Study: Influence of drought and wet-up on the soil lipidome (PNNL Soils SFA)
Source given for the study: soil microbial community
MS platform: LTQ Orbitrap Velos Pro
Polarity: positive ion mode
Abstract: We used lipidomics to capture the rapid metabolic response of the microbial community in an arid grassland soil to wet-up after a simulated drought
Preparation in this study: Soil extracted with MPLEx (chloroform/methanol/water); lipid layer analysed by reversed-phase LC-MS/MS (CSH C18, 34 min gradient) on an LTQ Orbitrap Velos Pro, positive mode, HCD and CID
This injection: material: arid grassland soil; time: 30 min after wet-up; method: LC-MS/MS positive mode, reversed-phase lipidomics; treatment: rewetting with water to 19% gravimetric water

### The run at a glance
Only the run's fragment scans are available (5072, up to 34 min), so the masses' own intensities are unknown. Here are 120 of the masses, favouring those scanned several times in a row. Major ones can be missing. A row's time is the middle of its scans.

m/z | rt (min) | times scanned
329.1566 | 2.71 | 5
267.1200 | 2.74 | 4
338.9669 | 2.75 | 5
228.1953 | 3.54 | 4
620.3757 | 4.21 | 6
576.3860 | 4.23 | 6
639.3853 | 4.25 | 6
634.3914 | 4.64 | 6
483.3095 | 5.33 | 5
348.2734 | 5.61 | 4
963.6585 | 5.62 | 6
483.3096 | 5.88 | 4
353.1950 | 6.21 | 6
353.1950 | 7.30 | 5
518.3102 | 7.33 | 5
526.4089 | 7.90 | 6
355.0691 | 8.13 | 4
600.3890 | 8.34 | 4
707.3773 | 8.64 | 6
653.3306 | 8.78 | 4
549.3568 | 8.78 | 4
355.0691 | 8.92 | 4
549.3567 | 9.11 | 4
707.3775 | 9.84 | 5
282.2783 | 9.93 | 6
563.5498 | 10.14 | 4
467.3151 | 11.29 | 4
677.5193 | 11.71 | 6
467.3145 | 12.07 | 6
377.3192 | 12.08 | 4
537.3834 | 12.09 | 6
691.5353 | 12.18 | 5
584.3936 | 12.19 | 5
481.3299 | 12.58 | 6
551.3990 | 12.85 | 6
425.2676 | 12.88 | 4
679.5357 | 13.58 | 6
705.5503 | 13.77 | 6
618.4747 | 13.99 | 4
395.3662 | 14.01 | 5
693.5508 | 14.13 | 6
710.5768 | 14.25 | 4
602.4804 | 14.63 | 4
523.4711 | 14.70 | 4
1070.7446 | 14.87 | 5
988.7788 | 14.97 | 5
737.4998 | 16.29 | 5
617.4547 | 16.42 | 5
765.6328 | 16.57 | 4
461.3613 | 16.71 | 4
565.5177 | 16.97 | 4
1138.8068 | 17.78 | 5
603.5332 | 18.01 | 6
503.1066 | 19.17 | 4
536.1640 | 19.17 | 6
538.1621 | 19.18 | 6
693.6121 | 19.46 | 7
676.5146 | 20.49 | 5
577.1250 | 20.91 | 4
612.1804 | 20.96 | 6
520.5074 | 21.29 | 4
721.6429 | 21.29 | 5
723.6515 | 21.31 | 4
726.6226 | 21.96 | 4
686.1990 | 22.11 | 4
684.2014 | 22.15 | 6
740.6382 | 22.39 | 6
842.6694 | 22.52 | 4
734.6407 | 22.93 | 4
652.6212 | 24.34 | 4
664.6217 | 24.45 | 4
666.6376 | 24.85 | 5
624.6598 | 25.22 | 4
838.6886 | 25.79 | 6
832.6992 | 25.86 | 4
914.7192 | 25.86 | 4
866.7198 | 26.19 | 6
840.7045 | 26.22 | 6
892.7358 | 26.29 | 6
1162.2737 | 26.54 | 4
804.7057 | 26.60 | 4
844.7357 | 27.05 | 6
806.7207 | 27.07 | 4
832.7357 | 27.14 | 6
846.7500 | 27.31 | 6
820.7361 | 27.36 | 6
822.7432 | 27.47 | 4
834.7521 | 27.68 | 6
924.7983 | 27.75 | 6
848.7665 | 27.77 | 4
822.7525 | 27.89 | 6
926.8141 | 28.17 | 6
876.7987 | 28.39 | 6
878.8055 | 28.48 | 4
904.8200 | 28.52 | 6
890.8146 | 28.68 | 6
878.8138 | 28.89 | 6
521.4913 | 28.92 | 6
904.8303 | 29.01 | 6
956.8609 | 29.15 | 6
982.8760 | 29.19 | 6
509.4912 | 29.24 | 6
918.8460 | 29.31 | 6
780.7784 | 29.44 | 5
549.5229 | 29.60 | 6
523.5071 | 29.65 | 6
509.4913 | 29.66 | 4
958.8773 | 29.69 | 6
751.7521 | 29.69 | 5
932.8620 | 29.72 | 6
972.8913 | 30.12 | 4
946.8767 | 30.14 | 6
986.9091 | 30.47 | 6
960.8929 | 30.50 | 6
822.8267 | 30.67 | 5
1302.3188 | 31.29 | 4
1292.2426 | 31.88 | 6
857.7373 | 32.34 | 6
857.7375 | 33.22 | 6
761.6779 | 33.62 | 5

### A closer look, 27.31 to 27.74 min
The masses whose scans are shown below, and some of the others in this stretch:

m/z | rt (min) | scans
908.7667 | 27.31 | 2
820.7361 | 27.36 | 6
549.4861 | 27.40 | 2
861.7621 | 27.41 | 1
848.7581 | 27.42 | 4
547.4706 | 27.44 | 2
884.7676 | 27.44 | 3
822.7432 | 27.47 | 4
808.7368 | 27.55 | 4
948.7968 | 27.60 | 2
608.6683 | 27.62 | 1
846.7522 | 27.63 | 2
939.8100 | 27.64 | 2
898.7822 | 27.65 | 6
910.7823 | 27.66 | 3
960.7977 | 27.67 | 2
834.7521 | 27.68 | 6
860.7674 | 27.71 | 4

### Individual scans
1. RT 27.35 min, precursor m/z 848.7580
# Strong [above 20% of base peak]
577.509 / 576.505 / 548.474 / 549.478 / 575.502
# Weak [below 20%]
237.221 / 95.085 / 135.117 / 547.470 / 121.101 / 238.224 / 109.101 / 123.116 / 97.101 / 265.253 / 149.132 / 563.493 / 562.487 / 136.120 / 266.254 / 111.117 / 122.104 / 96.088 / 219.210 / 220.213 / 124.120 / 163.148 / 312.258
Best ion formula, uncertain: C53H100NO6+. What was isolated is the M+2 isotope of that ion.

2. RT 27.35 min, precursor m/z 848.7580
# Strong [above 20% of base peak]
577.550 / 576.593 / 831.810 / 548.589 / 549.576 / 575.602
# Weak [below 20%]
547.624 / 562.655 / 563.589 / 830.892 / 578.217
Composition C53H100NO6+; not identified further. What was isolated is the M+2 isotope of that ion.

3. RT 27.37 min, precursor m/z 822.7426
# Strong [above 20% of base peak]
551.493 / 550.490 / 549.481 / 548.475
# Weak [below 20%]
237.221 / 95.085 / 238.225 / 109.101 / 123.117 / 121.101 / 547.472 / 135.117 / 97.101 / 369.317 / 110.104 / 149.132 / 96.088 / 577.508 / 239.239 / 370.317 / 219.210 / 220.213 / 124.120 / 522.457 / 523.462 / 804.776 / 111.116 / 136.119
Composition C51H98NO6+; not identified further. What was isolated is the M+2 isotope of that ion.

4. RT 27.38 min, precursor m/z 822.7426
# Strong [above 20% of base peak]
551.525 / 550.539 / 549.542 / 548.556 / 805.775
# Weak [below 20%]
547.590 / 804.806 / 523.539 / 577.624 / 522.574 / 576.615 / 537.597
Best ion formula, uncertain: C51H98NO6+. What was isolated is the M+2 isotope of that ion.

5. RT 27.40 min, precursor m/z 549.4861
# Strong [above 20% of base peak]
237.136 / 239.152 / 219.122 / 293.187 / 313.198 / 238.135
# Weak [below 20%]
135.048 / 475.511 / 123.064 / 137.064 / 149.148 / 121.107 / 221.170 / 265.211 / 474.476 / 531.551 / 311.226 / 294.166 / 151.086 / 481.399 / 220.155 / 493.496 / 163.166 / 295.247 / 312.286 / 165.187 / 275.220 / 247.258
Composition C35H65O4+; not identified further. A better scan would help confirm this.

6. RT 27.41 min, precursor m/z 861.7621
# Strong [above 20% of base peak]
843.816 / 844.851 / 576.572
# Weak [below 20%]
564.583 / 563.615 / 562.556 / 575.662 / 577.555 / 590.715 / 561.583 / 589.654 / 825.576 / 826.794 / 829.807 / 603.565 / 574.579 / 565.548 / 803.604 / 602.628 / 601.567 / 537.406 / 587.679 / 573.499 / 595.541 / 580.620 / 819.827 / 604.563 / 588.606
Best ion formula, uncertain: C53H101N2O6+. Another ion of the same compound would help confirm this.

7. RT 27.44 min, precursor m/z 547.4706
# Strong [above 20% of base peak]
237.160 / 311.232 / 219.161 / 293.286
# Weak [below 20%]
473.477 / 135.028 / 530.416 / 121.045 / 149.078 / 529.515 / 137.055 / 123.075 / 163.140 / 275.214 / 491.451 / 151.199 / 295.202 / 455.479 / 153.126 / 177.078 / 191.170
Composition C35H63O4+; not identified further. A better scan would help confirm this.

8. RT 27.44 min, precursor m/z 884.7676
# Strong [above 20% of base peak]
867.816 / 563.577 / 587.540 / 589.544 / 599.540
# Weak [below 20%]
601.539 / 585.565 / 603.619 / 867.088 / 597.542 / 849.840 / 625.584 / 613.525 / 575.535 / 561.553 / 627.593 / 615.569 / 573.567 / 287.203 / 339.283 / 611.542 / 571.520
Composition C56H102NO6+; not identified further.

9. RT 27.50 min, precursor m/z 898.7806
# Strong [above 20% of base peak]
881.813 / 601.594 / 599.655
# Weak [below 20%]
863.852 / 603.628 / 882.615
Composition C57H104NO6+; not identified further. A better scan would help confirm this.

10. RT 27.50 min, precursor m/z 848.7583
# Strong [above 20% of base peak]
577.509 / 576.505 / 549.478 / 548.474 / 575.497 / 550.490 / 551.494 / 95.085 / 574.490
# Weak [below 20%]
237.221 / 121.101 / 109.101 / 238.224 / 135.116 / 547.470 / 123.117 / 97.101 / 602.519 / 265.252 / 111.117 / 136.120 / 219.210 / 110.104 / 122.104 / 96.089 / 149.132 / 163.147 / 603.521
Best ion formula, uncertain: C53H100NO6+. What was isolated is the M+2 isotope of that ion.

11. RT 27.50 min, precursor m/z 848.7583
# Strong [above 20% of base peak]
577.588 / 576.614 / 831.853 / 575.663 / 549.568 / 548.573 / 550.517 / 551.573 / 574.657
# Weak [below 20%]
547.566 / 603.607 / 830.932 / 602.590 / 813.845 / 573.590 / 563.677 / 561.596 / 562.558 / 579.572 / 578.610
Best ion formula, uncertain: C53H100NO6+. What was isolated is the M+2 isotope of that ion.

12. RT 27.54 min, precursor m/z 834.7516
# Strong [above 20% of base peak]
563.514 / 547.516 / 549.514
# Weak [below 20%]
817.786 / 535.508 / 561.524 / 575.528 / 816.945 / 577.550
Best ion formula, uncertain: C52H100NO6+.

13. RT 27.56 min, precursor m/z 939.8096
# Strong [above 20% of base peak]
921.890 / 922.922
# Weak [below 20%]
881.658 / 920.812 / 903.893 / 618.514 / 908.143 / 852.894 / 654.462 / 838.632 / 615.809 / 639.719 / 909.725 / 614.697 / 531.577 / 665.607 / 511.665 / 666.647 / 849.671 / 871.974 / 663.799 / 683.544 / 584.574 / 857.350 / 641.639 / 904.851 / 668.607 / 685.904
Best ion formula, uncertain: C59H107N2O6+. Another ion of the same compound would help confirm this.

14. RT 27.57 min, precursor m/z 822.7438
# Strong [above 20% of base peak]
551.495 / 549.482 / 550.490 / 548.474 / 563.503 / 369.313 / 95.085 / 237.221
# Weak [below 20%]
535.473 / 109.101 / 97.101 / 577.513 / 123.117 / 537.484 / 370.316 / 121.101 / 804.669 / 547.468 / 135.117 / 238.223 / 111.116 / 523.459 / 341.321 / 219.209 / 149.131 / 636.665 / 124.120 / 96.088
Best ion formula, uncertain: C51H98NO6+. What was isolated is the M+2 isotope of that ion.

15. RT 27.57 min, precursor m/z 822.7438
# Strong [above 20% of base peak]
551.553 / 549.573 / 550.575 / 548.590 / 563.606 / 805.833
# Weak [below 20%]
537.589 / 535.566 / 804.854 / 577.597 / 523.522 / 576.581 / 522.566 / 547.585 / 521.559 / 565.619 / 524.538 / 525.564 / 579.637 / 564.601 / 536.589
Composition C51H98NO6+; not identified further. What was isolated is the M+2 isotope of that ion.

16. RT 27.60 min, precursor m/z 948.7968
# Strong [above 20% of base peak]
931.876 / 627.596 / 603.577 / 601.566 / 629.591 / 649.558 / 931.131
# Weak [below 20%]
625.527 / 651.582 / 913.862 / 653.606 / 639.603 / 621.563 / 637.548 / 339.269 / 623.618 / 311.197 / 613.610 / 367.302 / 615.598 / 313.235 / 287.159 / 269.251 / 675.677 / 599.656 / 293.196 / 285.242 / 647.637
Best ion formula, uncertain: C61H106NO6+.

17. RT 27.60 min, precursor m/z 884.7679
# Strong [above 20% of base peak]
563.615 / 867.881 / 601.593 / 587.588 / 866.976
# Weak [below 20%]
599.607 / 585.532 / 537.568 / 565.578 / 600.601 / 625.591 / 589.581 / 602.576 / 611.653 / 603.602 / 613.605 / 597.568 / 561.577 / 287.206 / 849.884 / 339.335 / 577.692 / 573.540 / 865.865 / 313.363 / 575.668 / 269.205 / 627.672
Best ion formula, uncertain: C56H102NO6+.

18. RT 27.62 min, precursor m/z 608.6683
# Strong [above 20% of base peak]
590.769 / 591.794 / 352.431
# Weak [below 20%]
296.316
Best ion formula, uncertain: C41H86NO+.

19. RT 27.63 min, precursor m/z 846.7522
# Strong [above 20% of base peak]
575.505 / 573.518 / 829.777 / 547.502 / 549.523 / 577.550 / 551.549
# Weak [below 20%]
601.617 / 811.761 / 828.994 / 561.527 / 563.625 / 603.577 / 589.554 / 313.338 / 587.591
Best ion formula, uncertain: C53H100NO6+. Some main peaks are unassigned, so the spectrum may be mixed.

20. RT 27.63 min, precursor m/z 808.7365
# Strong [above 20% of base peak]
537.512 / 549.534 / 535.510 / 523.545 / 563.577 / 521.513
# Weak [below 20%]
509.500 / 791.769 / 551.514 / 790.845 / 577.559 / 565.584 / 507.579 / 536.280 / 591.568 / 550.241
Best ion formula, uncertain: C50H98NO6+.

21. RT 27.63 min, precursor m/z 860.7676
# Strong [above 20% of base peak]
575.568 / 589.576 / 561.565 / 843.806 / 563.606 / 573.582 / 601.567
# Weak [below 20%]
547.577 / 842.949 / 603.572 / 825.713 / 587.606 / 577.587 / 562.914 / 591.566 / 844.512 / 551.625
Best ion formula, uncertain: C54H102NO6+. A better scan would help confirm this.

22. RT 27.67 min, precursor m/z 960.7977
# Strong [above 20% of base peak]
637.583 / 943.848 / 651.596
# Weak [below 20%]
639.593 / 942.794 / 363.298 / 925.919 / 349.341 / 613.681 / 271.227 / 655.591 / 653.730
Composition C62H106NO6+; not identified further. A better scan would help confirm this.

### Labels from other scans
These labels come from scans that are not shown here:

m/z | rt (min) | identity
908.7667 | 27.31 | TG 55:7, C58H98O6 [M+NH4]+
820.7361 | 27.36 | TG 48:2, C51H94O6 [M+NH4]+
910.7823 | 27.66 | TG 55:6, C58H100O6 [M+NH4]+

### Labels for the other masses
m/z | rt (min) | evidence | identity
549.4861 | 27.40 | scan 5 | probably C35H65O4+
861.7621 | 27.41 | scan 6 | tentatively C53H101N2O6+
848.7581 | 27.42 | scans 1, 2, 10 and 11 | perhaps an isotope peak of C53H100NO6+
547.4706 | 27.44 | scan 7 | probably C35H63O4+
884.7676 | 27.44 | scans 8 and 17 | probably C56H102NO6+
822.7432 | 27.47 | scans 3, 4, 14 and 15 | perhaps an isotope peak of C51H98NO6+
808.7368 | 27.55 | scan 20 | tentatively C50H98NO6+
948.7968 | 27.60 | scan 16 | tentatively C61H106NO6+
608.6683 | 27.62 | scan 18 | tentatively C41H86NO+
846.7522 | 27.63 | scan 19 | tentatively C53H100NO6+ (the spectrum may be mixed)
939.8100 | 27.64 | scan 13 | tentatively C59H107N2O6+
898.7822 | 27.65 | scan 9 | probably C57H104NO6+
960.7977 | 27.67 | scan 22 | probably C62H106NO6+
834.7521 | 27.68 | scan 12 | tentatively C52H100NO6+
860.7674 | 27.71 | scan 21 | tentatively C54H102NO6+